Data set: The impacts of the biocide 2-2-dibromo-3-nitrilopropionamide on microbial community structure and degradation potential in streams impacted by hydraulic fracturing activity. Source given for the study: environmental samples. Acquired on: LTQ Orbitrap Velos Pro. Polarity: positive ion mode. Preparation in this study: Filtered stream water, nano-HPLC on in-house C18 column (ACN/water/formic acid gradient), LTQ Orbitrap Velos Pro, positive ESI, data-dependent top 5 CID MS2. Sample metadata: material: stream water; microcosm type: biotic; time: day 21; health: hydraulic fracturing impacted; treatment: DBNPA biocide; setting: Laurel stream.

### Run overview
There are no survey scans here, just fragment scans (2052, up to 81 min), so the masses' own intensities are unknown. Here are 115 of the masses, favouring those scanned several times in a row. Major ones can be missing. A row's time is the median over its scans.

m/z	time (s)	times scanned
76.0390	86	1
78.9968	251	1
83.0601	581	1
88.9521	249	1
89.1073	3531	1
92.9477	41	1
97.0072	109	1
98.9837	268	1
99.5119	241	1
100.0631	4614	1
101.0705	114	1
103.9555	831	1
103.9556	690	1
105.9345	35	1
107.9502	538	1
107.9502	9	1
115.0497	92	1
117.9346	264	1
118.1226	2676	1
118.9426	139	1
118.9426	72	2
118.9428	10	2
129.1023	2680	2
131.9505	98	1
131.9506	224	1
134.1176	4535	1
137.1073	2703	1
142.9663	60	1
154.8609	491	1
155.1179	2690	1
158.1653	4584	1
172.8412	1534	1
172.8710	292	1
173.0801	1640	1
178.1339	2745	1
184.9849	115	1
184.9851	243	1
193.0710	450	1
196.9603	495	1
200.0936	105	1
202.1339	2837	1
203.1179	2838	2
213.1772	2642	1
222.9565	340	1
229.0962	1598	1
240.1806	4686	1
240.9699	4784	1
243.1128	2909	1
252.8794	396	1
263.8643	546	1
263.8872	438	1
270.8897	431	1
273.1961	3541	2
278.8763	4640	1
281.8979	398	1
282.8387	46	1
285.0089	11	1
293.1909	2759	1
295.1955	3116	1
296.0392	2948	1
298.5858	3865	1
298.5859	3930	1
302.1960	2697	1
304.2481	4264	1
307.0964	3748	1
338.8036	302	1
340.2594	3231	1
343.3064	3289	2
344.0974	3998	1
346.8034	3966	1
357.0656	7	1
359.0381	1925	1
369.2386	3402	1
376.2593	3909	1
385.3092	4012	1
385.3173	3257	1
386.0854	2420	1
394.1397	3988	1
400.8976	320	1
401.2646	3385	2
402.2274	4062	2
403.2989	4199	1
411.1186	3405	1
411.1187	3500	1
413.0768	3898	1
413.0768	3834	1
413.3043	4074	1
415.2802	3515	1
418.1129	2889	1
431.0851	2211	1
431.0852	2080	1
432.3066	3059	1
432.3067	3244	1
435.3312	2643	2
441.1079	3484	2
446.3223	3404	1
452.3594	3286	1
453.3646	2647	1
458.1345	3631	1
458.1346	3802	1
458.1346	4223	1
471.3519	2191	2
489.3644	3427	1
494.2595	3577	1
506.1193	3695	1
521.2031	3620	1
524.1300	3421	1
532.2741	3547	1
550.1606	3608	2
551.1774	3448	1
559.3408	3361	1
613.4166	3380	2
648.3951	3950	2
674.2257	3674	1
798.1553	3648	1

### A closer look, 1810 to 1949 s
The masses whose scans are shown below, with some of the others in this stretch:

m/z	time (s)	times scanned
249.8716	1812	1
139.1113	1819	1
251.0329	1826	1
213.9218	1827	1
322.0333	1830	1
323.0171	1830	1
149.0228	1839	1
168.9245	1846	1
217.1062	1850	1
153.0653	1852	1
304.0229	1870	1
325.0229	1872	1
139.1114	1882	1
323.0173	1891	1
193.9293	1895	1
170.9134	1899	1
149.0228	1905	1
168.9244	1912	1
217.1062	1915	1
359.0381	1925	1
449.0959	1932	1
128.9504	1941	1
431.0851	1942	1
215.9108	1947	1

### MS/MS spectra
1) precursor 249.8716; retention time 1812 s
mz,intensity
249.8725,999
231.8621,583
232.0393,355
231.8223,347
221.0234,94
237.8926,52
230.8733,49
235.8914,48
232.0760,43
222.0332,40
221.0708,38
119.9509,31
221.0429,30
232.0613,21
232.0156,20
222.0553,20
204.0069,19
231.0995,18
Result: Reads as inorganic or metal-containing ion.

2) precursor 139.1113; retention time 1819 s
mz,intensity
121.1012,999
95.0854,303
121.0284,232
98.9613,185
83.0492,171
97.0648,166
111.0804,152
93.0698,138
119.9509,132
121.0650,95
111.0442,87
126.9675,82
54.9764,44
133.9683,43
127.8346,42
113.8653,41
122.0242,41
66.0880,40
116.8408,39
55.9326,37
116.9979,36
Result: Ion C9H15O+, likely [M+H]+ of C9H14O; structure open. Likely class: Organooxygen compounds.
Possible structures for C9H14O [M+H]+ (probability): Trans,cis-2,6-Nonadienal, CCC=CCCC=CC=O, p=0.08; Isophorone, CC1=CC(=O)CC(C)(C)C1, p=0.04; other, p=0.88
Fragment ions: 83.0492 = C5H7O+; 93.0698 = C7H9+; 95.0854 = C7H11+; 97.0648 = C6H9O+; 111.0804 = C7H11O+; 121.1012 = C9H13+

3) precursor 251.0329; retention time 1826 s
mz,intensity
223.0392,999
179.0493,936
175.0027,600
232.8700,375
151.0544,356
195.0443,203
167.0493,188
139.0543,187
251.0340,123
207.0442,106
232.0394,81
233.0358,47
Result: Ion C15H7O4+, likely [M+H]+ of C15H6O4; structure open.
Fragment ions: 151.0544 = C12H7+; 167.0493 = C12H7O+; 179.0493 = C13H7O+; 195.0443 = C13H7O2+; 251.0340 = C15H7O4+ precursor

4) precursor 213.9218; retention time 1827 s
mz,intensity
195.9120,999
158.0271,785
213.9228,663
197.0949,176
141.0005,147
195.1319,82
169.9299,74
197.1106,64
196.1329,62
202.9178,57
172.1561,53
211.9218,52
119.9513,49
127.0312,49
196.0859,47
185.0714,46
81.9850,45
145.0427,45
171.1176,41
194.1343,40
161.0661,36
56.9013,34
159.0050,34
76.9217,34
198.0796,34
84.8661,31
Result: Ion C5H3Cl3NO2+, likely [M+H]+ of C5H2Cl3NO2; structure open.

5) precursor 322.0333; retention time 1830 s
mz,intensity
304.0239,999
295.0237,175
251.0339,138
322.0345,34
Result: Mass differences fit H2O to 304.0239, HCN to 295.0237. Formula candidates: C9H12N3O8S+ 0.65. If right, neutral C9H11N3O8S, [M+H]+. If C9H12N3O8S+: assigned product ions: 304.0239 C9H10N3O7S+, 295.0237 C8H11N2O8S+, 251.0339 C7H11N2O6S+. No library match.

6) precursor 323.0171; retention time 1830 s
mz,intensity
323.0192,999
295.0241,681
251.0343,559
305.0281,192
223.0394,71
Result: Mass differences fit CO to 295.0241. Formula candidates: C9H11N2O9S+ 0.30; C11H8N4O6P+ 0.10. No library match.

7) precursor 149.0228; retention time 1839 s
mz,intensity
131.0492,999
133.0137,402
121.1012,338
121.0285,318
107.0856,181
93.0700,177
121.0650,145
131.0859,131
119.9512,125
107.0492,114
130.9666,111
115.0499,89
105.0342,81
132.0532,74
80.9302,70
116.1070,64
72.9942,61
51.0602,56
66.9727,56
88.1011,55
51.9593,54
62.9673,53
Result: Ion formula probably C8H5O3+. This spectrum alone may not be enough to confirm it. Some main peaks are unassigned, so the spectrum may be mixed.

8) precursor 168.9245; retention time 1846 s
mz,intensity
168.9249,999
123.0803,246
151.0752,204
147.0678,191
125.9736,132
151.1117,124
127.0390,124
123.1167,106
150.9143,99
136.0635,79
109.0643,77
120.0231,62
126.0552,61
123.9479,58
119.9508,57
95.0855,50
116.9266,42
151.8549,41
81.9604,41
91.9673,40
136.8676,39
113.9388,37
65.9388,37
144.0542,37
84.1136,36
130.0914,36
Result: Mass differences fit H2O to 150.9143. No formula scored well. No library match.

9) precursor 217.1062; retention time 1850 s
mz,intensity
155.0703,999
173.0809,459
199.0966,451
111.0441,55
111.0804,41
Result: Ion formula probably C10H17O5+. This spectrum alone may not be enough to confirm it.
Possible structures (probability): bis(2-hydroxyethyl) hexanedioate, O=C(CCCCC(=O)OCCO)OCCO as [M+H-H2O]+, p=0.10; Lactone G (AA-DEG), O=C1CCCCC(=O)OCCOCCO1 as [M+H]+, p=0.10; 6-[2-(2-hydroxyethoxy)ethoxy]-6-oxohexanoic acid, O=C(O)CCCCC(=O)OCCOCCO as [M+H-H2O]+, p=0.07; other, p=0.73
Fragment ions: 111.0441 = C6H7O2+; 111.0804 = C7H11O+; 155.0703 = C8H11O3+; 173.0809 = C8H13O4+; 199.0966 = C10H15O4+

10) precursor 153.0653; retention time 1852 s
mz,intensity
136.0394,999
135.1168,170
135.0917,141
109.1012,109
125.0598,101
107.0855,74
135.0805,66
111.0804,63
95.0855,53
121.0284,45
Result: Tentatively N1-Methyl-4-pyridone-3-carboxamide, Cn1ccc(=O)c(C(N)=O)c1 (C7H8N2O2, [M+H]+).
Possible structures for C7H8N2O2 [M+H]+ (probability): N1-Methyl-4-pyridone-3-carboxamide, Cn1ccc(=O)c(C(N)=O)c1, p=0.67; other, p=0.33
Fragment ions: 136.0394 = C7H6NO2+

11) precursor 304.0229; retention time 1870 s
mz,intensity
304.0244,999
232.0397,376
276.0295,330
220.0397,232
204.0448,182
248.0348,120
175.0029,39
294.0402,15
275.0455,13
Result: Reads as metal adduct ion.

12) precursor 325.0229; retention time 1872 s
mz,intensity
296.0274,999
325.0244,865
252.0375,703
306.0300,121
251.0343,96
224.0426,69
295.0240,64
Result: Reads as metal adduct ion.

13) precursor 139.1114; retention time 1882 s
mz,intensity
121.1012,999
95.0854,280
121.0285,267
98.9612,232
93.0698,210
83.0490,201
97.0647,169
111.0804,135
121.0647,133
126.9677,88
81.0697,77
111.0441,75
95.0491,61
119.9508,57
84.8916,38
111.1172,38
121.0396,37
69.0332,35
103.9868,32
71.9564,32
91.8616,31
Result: Ion C9H15O+, likely [M+H]+ of C9H14O; structure open.
Possible structures for C9H14O [M+H]+ (probability): Trans,cis-2,6-Nonadienal, CCC=CCCC=CC=O, p=0.08; Isophorone, CC1=CC(=O)CC(C)(C)C1, p=0.04; other, p=0.88
Fragment ions: 81.0697 = C6H9+; 83.0490 = C5H7O+; 93.0698 = C7H9+; 95.0491 = C6H7O+; 95.0854 = C7H11+; 97.0647 = C6H9O+; 111.0804 = C7H11O+; 121.1012 = C9H13+

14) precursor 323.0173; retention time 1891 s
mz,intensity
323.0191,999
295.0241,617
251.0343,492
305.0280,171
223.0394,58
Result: Mass differences fit CO to 295.0241. Formula candidates: C9H11N2O9S+ 0.29; C11H8N4O6P+ 0.10. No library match.

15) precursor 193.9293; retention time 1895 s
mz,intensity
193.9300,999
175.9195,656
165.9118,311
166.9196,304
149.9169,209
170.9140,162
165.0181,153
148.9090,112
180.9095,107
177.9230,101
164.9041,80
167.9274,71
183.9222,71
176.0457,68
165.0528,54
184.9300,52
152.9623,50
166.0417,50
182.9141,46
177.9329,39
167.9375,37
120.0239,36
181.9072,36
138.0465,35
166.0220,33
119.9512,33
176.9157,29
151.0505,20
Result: Reads as inorganic or metal-containing ion.

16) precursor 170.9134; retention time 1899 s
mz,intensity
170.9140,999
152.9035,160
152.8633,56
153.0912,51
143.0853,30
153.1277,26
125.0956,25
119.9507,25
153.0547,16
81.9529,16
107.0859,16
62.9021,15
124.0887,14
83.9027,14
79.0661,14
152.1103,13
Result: Reads as inorganic or metal-containing ion.

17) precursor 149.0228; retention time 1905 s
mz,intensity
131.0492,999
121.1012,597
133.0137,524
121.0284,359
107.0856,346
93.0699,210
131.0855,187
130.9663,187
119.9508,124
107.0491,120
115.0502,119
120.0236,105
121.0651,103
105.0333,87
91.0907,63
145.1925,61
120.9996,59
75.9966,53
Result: Ion formula probably C8H5O3+. This spectrum alone may not be enough to confirm it. Some main peaks are unassigned, so the spectrum may be mixed.

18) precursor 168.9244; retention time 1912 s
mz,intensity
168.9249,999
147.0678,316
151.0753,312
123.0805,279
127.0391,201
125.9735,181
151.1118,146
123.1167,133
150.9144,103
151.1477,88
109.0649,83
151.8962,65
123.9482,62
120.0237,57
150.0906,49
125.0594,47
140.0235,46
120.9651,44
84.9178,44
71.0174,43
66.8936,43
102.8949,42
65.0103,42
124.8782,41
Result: Mass differences fit H2O to 150.9144. No formula scored well. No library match.

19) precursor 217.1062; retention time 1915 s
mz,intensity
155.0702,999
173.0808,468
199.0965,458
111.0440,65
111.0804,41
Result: Ion formula probably C10H17O5+. This spectrum alone may not be enough to confirm it.
Possible structures (probability): bis(2-hydroxyethyl) hexanedioate, O=C(CCCCC(=O)OCCO)OCCO as [M+H-H2O]+, p=0.10; Lactone G (AA-DEG), O=C1CCCCC(=O)OCCOCCO1 as [M+H]+, p=0.10; 6-[2-(2-hydroxyethoxy)ethoxy]-6-oxohexanoic acid, O=C(O)CCCCC(=O)OCCOCCO as [M+H-H2O]+, p=0.07; other, p=0.73
Fragment ions: 111.0440 = C6H7O2+; 111.0804 = C7H11O+; 155.0702 = C8H11O3+; 173.0808 = C8H13O4+; 199.0965 = C10H15O4+

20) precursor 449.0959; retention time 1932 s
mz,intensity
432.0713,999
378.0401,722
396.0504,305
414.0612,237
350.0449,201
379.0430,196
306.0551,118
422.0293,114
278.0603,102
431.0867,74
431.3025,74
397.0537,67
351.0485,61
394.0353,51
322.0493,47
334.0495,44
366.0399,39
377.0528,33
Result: Mass differences fit NH3 to 432.0713, H2O + NH3 to 414.0612. Formula candidates: C15H21N4O10S+ 0.49; C23H17N2O8+ 0.34. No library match.

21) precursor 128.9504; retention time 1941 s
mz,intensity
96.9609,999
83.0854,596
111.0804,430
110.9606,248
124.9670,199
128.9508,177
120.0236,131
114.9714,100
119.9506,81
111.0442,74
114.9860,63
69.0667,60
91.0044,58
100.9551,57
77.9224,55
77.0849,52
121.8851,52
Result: Ion C2H3Cl2O2+, likely [M+H]+ of C2H2Cl2O2; structure open. Some main peaks are unassigned, so the spectrum may be mixed.

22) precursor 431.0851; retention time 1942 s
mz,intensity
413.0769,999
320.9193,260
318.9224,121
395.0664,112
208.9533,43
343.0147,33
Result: Mass differences fit H2O to 413.0769, 2 H2O to 395.0664. No formula scored well. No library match.

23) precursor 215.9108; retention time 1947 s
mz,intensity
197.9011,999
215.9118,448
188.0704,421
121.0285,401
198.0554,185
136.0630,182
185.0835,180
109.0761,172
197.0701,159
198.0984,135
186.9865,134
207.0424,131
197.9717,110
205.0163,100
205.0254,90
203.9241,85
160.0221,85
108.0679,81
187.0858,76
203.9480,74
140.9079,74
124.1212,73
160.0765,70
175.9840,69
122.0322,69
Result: Mass differences fit H2O to 197.9011. No formula scored well. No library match.

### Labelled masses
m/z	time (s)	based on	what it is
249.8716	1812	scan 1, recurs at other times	probably an inorganic or metal-containing ion (perhaps background, or a peak's tail)
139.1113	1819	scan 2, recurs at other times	probably C9H14O [M+H]+ (perhaps background, or a peak's tail)
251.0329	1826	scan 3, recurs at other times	probably C15H6O4 [M+H]+ (perhaps background, or a peak's tail)
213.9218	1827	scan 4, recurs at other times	probably C5H2Cl3NO2 [M+H]+ (perhaps background, or a peak's tail)
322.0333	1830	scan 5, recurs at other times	no label (perhaps background, or a peak's tail)
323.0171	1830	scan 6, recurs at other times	no label (perhaps background, or a peak's tail)
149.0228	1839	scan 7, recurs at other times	tentatively C8H5O3+ (the spectrum may be mixed) (perhaps background, or a peak's tail)
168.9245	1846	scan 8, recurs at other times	no label (perhaps background, or a peak's tail)
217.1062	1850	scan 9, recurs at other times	tentatively C10H17O5+ (perhaps background, or a peak's tail)
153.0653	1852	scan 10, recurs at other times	tentatively N1-Methyl-4-pyridone-3-carboxamide, C7H8N2O2 [M+H]+ (perhaps background, or a peak's tail)
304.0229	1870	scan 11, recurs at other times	probably a metal adduct ion (perhaps background, or a peak's tail)
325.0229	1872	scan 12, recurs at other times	probably a metal adduct ion (perhaps background, or a peak's tail)
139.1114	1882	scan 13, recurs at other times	probably C9H14O [M+H]+ (perhaps background, or a peak's tail)
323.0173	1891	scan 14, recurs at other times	no label (perhaps background, or a peak's tail)
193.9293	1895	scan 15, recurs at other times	probably an inorganic or metal-containing ion (perhaps background, or a peak's tail)
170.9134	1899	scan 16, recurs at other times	probably an inorganic or metal-containing ion (perhaps background, or a peak's tail)
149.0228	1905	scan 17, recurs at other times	tentatively C8H5O3+ (the spectrum may be mixed) (perhaps background, or a peak's tail)
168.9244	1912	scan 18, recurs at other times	no label (perhaps background, or a peak's tail)
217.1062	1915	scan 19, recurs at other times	tentatively C10H17O5+ (perhaps background, or a peak's tail)
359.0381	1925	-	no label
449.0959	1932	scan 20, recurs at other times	no label (perhaps background, or a peak's tail)
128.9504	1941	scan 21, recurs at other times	probably C2H2Cl2O2 [M+H]+ (the spectrum may be mixed) (perhaps background, or a peak's tail)
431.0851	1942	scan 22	no label
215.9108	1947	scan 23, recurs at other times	no label (perhaps background, or a peak's tail)